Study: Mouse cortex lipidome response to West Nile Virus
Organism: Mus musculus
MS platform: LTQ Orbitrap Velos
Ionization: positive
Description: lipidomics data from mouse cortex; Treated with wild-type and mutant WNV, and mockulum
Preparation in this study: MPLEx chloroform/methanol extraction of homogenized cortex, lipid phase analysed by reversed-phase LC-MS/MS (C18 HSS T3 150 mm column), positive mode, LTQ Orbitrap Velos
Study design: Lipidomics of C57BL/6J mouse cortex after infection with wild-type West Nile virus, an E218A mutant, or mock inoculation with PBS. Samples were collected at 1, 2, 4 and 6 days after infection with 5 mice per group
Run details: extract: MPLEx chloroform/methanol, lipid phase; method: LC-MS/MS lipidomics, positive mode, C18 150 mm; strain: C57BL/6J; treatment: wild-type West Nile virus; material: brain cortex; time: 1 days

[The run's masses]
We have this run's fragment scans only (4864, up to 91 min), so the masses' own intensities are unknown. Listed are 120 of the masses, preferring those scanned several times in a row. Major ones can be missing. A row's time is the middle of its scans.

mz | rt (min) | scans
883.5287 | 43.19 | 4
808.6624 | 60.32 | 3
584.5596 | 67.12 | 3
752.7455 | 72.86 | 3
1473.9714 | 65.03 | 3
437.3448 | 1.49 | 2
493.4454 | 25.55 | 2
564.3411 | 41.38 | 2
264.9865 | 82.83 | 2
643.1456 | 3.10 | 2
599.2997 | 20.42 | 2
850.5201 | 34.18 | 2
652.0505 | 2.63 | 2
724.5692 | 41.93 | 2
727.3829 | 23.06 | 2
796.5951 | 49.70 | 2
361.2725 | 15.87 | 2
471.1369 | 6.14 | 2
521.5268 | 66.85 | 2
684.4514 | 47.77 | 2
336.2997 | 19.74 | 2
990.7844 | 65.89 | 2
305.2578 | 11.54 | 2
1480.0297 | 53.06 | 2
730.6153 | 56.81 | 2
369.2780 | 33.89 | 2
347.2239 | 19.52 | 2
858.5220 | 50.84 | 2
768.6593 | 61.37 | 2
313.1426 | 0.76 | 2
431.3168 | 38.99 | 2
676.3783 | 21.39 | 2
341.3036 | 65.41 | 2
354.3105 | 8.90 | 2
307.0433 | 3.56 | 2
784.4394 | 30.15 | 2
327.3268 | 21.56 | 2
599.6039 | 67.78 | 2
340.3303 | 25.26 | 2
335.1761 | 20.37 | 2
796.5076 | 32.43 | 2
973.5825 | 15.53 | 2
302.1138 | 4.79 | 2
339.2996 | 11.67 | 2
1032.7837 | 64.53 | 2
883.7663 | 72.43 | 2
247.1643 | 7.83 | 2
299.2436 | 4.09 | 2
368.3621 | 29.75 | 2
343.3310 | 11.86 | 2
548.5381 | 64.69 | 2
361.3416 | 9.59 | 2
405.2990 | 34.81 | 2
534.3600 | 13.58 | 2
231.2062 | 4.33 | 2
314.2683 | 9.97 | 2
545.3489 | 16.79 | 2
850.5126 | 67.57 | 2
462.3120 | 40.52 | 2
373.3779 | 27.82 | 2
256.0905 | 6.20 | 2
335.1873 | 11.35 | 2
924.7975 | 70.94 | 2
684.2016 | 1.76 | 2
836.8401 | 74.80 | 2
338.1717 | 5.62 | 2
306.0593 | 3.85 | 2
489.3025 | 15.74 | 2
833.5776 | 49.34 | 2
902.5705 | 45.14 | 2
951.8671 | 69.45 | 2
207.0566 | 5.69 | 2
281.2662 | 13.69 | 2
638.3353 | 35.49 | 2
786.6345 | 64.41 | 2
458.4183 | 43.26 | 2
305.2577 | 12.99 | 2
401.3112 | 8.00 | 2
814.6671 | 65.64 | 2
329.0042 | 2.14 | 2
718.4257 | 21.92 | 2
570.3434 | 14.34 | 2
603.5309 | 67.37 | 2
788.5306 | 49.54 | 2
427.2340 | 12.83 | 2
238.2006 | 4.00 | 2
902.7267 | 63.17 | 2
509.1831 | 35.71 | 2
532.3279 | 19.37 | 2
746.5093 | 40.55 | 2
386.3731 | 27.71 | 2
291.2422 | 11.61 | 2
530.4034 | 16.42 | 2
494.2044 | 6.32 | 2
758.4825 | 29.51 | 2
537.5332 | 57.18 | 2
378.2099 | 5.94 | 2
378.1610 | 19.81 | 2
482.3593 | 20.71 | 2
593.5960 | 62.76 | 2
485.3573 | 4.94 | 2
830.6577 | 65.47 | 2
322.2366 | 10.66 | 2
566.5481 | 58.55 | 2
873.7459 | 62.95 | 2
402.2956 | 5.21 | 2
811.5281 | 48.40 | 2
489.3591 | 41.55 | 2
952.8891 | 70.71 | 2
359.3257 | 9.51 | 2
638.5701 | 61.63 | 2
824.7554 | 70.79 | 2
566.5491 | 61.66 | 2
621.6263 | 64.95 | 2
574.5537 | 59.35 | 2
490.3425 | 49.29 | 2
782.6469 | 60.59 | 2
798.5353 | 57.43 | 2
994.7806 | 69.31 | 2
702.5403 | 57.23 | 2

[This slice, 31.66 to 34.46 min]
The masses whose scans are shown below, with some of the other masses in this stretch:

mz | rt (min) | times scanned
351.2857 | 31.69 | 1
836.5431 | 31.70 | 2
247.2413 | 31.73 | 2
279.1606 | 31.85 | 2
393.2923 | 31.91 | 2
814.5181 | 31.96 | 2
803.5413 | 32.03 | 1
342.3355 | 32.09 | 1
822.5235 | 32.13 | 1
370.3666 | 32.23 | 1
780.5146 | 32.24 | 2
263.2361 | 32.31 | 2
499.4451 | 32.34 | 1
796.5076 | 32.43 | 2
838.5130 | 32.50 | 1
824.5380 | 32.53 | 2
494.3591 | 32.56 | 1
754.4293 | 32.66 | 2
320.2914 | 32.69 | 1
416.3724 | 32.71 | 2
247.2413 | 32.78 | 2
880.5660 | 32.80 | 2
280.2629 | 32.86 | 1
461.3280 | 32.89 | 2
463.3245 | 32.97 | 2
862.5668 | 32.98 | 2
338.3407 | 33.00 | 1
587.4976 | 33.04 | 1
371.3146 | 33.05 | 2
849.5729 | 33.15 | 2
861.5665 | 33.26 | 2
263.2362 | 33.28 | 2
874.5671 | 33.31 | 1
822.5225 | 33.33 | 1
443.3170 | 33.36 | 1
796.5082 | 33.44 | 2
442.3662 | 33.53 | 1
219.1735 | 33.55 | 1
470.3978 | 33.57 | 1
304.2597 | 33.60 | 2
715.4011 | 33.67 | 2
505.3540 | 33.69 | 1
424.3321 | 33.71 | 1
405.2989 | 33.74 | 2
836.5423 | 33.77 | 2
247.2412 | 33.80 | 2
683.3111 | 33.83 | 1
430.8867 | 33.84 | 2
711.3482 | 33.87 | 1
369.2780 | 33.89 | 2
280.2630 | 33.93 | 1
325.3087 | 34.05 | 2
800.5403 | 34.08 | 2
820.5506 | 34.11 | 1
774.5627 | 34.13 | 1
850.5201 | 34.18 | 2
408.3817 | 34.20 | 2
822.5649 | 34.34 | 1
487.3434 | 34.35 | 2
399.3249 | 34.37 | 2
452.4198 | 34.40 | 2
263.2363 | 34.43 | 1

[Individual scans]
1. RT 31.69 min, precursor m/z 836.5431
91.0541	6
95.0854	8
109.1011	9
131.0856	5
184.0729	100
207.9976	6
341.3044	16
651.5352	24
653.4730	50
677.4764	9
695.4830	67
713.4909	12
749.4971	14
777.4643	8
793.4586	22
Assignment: Lipid PS 40:6 (C46H78NO10P, [M+H]+); chains and positions are not fixed.
Peak formulas, by exact mass:
- m/z 91.0541 C7H7+
- m/z 95.0854 C7H11+
- m/z 109.1011 C8H13+
- m/z 131.0856 C10H11+
- m/z 184.0729 C5H15NO4P+
- m/z 341.3044 C21H41O3+
- m/z 651.5352 C43H71O4+
- m/z 653.4730 C34H70O9P+
- m/z 695.4830 C36H72O10P+
- m/z 713.4909 C43H70O6P+

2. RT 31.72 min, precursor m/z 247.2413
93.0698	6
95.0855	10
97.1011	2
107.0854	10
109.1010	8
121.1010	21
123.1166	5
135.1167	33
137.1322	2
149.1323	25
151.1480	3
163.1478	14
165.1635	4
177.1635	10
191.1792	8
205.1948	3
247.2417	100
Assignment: The ion is C18H31+.
Peak formulas, by exact mass:
- m/z 93.0698 C7H9+
- m/z 95.0855 C7H11+
- m/z 97.1011 C7H13+
- m/z 107.0854 C8H11+
- m/z 109.1010 C8H13+
- m/z 121.1010 C9H13+
- m/z 123.1166 C9H15+
- m/z 135.1167 C10H15+
- m/z 137.1322 C10H17+
- m/z 149.1323 C11H17+
- m/z 151.1480 C11H19+
- m/z 163.1478 C12H19+
- m/z 165.1635 C12H21+
- m/z 177.1635 C13H21+
- m/z 191.1792 C14H23+
- m/z 205.1948 C15H25+
- m/z 247.2417 C18H31+ precursor

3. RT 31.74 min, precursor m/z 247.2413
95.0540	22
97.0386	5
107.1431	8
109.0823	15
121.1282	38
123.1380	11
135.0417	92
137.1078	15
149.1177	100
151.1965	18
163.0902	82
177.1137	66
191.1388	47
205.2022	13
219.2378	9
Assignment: The ion is C18H31+. A better scan would help confirm this. Much of the strong signal is not assigned to this ion.

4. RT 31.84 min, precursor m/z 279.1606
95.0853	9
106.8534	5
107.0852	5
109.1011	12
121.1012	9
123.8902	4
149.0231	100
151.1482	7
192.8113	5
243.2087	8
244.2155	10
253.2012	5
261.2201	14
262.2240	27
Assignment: Low-mass fragments fit 151.1482 C11H19+, 121.1012 C9H13+, 109.1011 C8H13+, 107.0852 C8H11+, 95.0853 C7H11+. Candidate ion formulas, none certain: C13H27O4S+, score 0.14.

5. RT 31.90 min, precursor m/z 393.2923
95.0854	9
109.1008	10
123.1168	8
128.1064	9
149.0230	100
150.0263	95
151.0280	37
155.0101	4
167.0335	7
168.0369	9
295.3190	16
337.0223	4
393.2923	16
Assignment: Low-mass fragments fit 123.1168 C9H15+, 109.1008 C8H13+, 95.0854 C7H11+.

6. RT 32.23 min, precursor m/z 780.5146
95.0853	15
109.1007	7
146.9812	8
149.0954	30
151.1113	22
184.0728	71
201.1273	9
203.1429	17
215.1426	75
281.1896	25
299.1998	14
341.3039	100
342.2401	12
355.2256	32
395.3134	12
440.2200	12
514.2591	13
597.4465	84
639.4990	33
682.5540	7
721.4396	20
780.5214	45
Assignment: Tentative composition C43H75NO9P+.
Peak formulas, by exact mass:
- m/z 95.0853 C7H11+
- m/z 109.1007 C8H13+
- m/z 149.0954 C10H13O+
- m/z 151.1113 C10H15O+
- m/z 184.0728 C5H15NO4P+
- m/z 201.1273 C14H17O+
- m/z 203.1429 C14H19O+
- m/z 215.1426 C15H19O+
- m/z 281.1896 C20H25O+
- m/z 299.1998 C20H27O2+
- m/z 341.3039 C21H41O3+
- m/z 342.2401 C15H37NO5P+
- m/z 355.2256 C23H31O3+
- m/z 395.3134 C24H43O4+
- m/z 440.2200 C22H35NO6P+
- m/z 597.4465 C31H66O8P+
- m/z 639.4990 C41H67O5+
- m/z 780.5214 C43H75NO9P+ precursor

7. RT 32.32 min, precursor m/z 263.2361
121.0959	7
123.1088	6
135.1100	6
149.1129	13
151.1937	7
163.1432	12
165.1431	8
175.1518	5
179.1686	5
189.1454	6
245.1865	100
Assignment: The ion is C18H31O+. A better scan would help confirm this. Much of the strong signal is not assigned to this ion.

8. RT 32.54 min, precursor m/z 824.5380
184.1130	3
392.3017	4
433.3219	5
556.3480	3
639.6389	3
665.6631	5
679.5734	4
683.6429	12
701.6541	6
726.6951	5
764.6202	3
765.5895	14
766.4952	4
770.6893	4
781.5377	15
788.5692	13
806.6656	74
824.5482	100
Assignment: The ion is C45H79NO10P+. A better scan would help confirm this.

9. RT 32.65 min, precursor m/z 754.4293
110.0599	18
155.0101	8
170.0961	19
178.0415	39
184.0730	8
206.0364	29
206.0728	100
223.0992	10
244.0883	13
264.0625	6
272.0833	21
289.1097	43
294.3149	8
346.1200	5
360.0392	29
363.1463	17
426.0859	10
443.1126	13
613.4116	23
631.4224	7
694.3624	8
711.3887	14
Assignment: Losses from the precursor: C2H8NO4P to 613.4116. Low-mass fragments fit 170.0961 C12H12N+, 110.0599 C6H8NO+.

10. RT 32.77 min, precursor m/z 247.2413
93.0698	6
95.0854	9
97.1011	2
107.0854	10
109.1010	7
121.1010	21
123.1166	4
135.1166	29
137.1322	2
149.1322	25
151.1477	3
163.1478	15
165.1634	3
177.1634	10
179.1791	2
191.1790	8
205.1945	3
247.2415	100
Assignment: The ion is C18H31+.
Peak formulas, by exact mass:
- m/z 93.0698 C7H9+
- m/z 95.0854 C7H11+
- m/z 97.1011 C7H13+
- m/z 107.0854 C8H11+
- m/z 109.1010 C8H13+
- m/z 121.1010 C9H13+
- m/z 123.1166 C9H15+
- m/z 135.1166 C10H15+
- m/z 137.1322 C10H17+
- m/z 149.1322 C11H17+
- m/z 151.1477 C11H19+
- m/z 163.1478 C12H19+
- m/z 165.1634 C12H21+
- m/z 177.1634 C13H21+
- m/z 179.1791 C13H23+
- m/z 191.1790 C14H23+
- m/z 205.1945 C15H25+
- m/z 247.2415 C18H31+ precursor

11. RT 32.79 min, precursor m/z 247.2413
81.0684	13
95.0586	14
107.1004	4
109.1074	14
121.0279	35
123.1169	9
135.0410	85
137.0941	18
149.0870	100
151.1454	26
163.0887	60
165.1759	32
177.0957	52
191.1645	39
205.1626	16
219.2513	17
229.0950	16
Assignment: The ion is C18H31+. A better scan would help confirm this. Much of the strong signal is not assigned to this ion.

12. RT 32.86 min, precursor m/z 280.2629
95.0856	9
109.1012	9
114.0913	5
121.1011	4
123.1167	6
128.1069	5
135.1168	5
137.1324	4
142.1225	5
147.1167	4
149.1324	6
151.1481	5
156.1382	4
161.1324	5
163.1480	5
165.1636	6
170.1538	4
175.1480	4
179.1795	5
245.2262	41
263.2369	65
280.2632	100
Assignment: The ion is C18H34NO+.
Peak formulas, by exact mass:
- m/z 95.0856 C7H11+
- m/z 109.1012 C8H13+
- m/z 114.0913 C6H12NO+
- m/z 121.1011 C9H13+
- m/z 123.1167 C9H15+
- m/z 128.1069 C7H14NO+
- m/z 135.1168 C10H15+
- m/z 137.1324 C10H17+
- m/z 142.1225 C8H16NO+
- m/z 147.1167 C11H15+
- m/z 149.1324 C11H17+
- m/z 151.1481 C11H19+
- m/z 156.1382 C9H18NO+
- m/z 163.1480 C12H19+
- m/z 165.1636 C12H21+
- m/z 170.1538 C10H20NO+
- m/z 179.1795 C13H23+
- m/z 245.2262 C18H29+
- m/z 263.2369 C18H31O+
- m/z 280.2632 C18H34NO+ precursor

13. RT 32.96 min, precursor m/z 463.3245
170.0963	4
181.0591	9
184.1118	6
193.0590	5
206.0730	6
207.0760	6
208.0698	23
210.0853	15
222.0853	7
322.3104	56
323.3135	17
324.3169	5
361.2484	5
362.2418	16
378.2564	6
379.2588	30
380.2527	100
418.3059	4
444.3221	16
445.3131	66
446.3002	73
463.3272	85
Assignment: Losses from the precursor: NH3 to 446.3002. Candidate ion formulas, none certain: C23H44N4NaO4+, score 0.27.

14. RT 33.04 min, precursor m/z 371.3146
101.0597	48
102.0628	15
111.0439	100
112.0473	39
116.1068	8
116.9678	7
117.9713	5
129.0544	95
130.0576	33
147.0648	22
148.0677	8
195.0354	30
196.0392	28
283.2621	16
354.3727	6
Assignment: Tentatively Di(2-ethylhexyl) adipate, CCCCC(CC)COC(=O)CCCCC(=O)OCC(CC)CCCC (C22H42O4, [M+H]+).
Possible structures for C22H42O4 [M+H]+ (probability):
- 0.70 Di(2-ethylhexyl) adipate, CCCCC(CC)COC(=O)CCCCC(=O)OCC(CC)CCCC
- 0.08 Dioctyl adipate, CCCCCCCCOC(=O)CCCCC(=O)OCCCCCCCC
- 0.22 none of these
Peak formulas, by exact mass:
- m/z 101.0597 C5H9O2+
- m/z 111.0439 C6H7O2+
- m/z 129.0544 C6H9O3+
- m/z 147.0648 C6H11O4+
- m/z 283.2621 C18H35O2+

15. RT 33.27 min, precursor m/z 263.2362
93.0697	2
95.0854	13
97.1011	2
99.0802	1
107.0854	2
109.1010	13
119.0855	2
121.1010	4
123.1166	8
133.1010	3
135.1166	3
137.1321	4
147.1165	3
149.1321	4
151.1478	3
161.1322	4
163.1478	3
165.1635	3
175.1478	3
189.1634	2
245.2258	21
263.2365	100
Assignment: The ion is C18H31O+.
Peak formulas, by exact mass:
- m/z 93.0697 C7H9+
- m/z 95.0854 C7H11+
- m/z 97.1011 C7H13+
- m/z 99.0802 C6H11O+
- m/z 107.0854 C8H11+
- m/z 109.1010 C8H13+
- m/z 119.0855 C9H11+
- m/z 121.1010 C9H13+
- m/z 123.1166 C9H15+
- m/z 133.1010 C10H13+
- m/z 135.1166 C10H15+
- m/z 137.1321 C10H17+
- m/z 147.1165 C11H15+
- m/z 149.1321 C11H17+
- m/z 151.1478 C11H19+
- m/z 161.1322 C12H17+
- m/z 163.1478 C12H19+
- m/z 165.1635 C12H21+
- m/z 175.1478 C13H19+
- m/z 189.1634 C14H21+
- m/z 245.2258 C18H29+
- m/z 263.2365 C18H31O+ precursor

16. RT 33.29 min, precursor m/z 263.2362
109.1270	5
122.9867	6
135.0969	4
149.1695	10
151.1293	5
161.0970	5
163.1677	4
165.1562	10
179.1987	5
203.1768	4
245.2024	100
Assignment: The ion is C18H31O+. A better scan would help confirm this. Much of the strong signal is not assigned to this ion.

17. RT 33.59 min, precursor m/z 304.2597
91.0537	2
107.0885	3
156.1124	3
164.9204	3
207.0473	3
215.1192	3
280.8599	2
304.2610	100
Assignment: The ion is C18H35NNaO+. Another ion of the same compound would help confirm this.

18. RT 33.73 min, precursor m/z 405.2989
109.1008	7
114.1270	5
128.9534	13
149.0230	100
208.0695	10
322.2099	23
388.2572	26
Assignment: Tentative composition C25H41O4+.
Peak formulas, by exact mass:
- m/z 109.1008 C8H13+
- m/z 149.0230 C8H5O3+

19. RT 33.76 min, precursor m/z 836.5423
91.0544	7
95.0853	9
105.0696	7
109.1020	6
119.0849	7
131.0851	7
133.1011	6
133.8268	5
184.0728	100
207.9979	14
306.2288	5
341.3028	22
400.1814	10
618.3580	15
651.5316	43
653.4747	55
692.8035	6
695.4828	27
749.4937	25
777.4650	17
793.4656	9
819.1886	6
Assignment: Level 3: PS 40:6 | C46H78NO10P | [M+H]+.
Peak formulas, by exact mass:
- m/z 91.0544 C7H7+
- m/z 95.0853 C7H11+
- m/z 105.0696 C8H9+
- m/z 109.1020 C8H13+
- m/z 119.0849 C9H11+
- m/z 131.0851 C10H11+
- m/z 133.1011 C10H13+
- m/z 695.4828 C36H72O10P+

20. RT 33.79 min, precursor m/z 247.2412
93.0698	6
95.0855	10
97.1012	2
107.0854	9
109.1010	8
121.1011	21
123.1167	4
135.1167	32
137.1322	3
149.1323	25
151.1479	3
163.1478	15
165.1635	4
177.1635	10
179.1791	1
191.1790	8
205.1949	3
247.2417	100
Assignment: The ion is C18H31+.
Peak formulas, by exact mass:
- m/z 93.0698 C7H9+
- m/z 95.0855 C7H11+
- m/z 97.1012 C7H13+
- m/z 107.0854 C8H11+
- m/z 109.1010 C8H13+
- m/z 121.1011 C9H13+
- m/z 123.1167 C9H15+
- m/z 135.1167 C10H15+
- m/z 137.1322 C10H17+
- m/z 149.1323 C11H17+
- m/z 151.1479 C11H19+
- m/z 163.1478 C12H19+
- m/z 165.1635 C12H21+
- m/z 177.1635 C13H21+
- m/z 179.1791 C13H23+
- m/z 191.1790 C14H23+
- m/z 205.1949 C15H25+
- m/z 247.2417 C18H31+ precursor

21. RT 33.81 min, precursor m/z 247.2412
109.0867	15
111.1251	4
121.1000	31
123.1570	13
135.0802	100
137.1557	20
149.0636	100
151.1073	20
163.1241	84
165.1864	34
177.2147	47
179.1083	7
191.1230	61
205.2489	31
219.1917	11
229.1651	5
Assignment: The ion is C18H31+. A better scan would help confirm this. Much of the strong signal is not assigned to this ion.

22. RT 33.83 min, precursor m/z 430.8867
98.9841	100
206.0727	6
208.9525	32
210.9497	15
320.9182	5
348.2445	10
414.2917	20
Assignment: Likely inorganic or metal-containing ion. A better scan would help confirm this.

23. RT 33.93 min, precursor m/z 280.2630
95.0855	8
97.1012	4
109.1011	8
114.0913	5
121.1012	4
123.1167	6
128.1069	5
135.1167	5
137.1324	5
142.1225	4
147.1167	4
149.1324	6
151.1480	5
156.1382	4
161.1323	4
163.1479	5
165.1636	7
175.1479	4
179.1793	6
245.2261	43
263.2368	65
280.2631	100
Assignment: The ion is C18H34NO+.
Peak formulas, by exact mass:
- m/z 95.0855 C7H11+
- m/z 97.1012 C7H13+
- m/z 109.1011 C8H13+
- m/z 114.0913 C6H12NO+
- m/z 121.1012 C9H13+
- m/z 123.1167 C9H15+
- m/z 128.1069 C7H14NO+
- m/z 135.1167 C10H15+
- m/z 137.1324 C10H17+
- m/z 142.1225 C8H16NO+
- m/z 147.1167 C11H15+
- m/z 149.1324 C11H17+
- m/z 151.1480 C11H19+
- m/z 156.1382 C9H18NO+
- m/z 163.1479 C12H19+
- m/z 165.1636 C12H21+
- m/z 179.1793 C13H23+
- m/z 245.2261 C18H29+
- m/z 263.2368 C18H31O+
- m/z 280.2631 C18H34NO+ precursor

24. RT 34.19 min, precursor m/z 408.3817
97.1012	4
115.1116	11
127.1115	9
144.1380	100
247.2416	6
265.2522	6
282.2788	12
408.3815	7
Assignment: The ion is C26H50NO2+.
Peak formulas, by exact mass:
- m/z 97.1012 C7H13+
- m/z 115.1116 C7H15O+
- m/z 127.1115 C8H15O+
- m/z 144.1380 C8H18NO+
- m/z 247.2416 C18H31+
- m/z 265.2522 C18H33O+
- m/z 282.2788 C18H36NO+
- m/z 408.3815 C26H50NO2+ precursor

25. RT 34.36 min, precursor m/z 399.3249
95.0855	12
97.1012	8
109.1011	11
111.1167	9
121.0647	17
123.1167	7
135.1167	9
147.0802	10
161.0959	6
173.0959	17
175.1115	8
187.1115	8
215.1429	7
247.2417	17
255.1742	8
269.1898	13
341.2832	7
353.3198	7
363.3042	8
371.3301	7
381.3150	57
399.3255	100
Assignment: Tentative composition C27H43O2+. Class: Steroids and steroid derivatives.
Peak formulas, by exact mass:
- m/z 95.0855 C7H11+
- m/z 97.1012 C7H13+
- m/z 109.1011 C8H13+
- m/z 111.1167 C8H15+
- m/z 121.0647 C8H9O+
- m/z 123.1167 C9H15+
- m/z 135.1167 C10H15+
- m/z 147.0802 C10H11O+
- m/z 161.0959 C11H13O+
- m/z 173.0959 C12H13O+
- m/z 175.1115 C12H15O+
- m/z 187.1115 C13H15O+
- m/z 215.1429 C15H19O+
- m/z 247.2417 C18H31+
- m/z 255.1742 C18H23O+
- m/z 269.1898 C19H25O+
- m/z 341.2832 C24H37O+
- m/z 353.3198 C26H41+
- m/z 363.3042 C27H39+
- m/z 371.3301 C26H43O+
- m/z 381.3150 C27H41O+
- m/z 399.3255 C27H43O2+ precursor

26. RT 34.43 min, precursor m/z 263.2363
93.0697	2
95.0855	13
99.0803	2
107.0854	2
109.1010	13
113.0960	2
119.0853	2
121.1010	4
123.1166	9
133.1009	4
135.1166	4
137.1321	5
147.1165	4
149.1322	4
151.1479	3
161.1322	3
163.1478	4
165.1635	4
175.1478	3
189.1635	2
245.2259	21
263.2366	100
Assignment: The ion is C18H31O+. Class: Fatty Acyls.
Peak formulas, by exact mass:
- m/z 93.0697 C7H9+
- m/z 95.0855 C7H11+
- m/z 99.0803 C6H11O+
- m/z 107.0854 C8H11+
- m/z 109.1010 C8H13+
- m/z 113.0960 C7H13O+
- m/z 119.0853 C9H11+
- m/z 121.1010 C9H13+
- m/z 123.1166 C9H15+
- m/z 133.1009 C10H13+
- m/z 135.1166 C10H15+
- m/z 137.1321 C10H17+
- m/z 147.1165 C11H15+
- m/z 149.1322 C11H17+
- m/z 151.1479 C11H19+
- m/z 161.1322 C12H17+
- m/z 163.1478 C12H19+
- m/z 165.1635 C12H21+
- m/z 175.1478 C13H19+
- m/z 189.1635 C14H21+
- m/z 245.2259 C18H29+
- m/z 263.2366 C18H31O+ precursor

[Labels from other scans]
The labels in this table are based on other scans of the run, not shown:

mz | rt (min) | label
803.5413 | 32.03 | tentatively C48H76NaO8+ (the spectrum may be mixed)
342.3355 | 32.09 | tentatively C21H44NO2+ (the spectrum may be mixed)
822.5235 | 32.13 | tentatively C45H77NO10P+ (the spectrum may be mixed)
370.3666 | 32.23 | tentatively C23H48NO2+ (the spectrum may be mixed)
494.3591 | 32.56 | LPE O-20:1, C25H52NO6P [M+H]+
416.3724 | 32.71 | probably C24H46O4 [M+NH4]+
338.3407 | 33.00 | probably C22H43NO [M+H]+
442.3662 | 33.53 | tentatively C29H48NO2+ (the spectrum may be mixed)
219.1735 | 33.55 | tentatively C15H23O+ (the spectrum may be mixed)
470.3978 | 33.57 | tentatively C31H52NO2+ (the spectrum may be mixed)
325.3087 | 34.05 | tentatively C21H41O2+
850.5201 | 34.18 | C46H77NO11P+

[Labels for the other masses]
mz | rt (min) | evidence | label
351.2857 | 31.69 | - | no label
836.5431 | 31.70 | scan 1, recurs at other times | PS 40:6, C46H78NO10P [M+H]+ (perhaps background, or a peak's tail)
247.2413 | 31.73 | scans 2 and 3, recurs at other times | C18H31+ (perhaps background, or a peak's tail)
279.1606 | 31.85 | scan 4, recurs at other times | no label (perhaps background, or a peak's tail)
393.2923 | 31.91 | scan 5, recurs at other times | no label (perhaps background, or a peak's tail)
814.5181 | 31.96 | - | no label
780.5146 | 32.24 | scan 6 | tentatively C43H75NO9P+
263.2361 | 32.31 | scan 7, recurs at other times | probably C18H31O+ (the spectrum may be mixed) (perhaps background, or a peak's tail)
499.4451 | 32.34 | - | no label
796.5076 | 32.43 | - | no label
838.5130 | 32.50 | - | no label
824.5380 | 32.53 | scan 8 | probably C45H79NO10P+
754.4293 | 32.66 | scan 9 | no label
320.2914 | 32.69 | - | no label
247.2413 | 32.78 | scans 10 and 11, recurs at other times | C18H31+ (perhaps background, or a peak's tail)
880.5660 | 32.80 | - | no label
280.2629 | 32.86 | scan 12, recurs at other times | C18H34NO+ (perhaps background, or a peak's tail)
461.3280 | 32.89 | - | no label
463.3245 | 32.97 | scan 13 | no label
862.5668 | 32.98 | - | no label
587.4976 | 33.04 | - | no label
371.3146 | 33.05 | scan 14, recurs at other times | tentatively Di(2-ethylhexyl) adipate, C22H42O4 [M+H]+, usually a lab contaminant (perhaps background, or a peak's tail)
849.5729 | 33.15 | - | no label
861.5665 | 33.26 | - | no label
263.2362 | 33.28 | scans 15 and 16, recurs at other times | C18H31O+ (perhaps background, or a peak's tail)
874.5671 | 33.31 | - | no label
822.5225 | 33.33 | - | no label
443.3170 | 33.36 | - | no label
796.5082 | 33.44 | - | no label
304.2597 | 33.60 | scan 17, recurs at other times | probably C18H35NNaO+ (perhaps background, or a peak's tail)
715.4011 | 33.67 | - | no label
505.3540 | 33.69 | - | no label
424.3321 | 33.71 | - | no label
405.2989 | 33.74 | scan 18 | tentatively C25H41O4+
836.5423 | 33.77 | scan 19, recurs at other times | PS 40:6, C46H78NO10P [M+H]+ (perhaps background, or a peak's tail)
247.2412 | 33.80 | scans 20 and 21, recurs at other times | C18H31+ (perhaps background, or a peak's tail)
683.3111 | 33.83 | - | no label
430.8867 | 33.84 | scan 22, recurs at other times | probably an inorganic or metal-containing ion (perhaps background, or a peak's tail)
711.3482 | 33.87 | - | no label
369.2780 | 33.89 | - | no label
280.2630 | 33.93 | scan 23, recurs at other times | C18H34NO+ (perhaps background, or a peak's tail)
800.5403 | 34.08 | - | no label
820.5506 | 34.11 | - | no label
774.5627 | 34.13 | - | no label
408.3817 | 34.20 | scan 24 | C26H50NO2+
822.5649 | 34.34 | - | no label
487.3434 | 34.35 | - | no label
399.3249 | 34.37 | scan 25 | tentatively C27H43O2+
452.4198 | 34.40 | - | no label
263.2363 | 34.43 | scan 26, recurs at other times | C18H31O+ (perhaps background, or a peak's tail)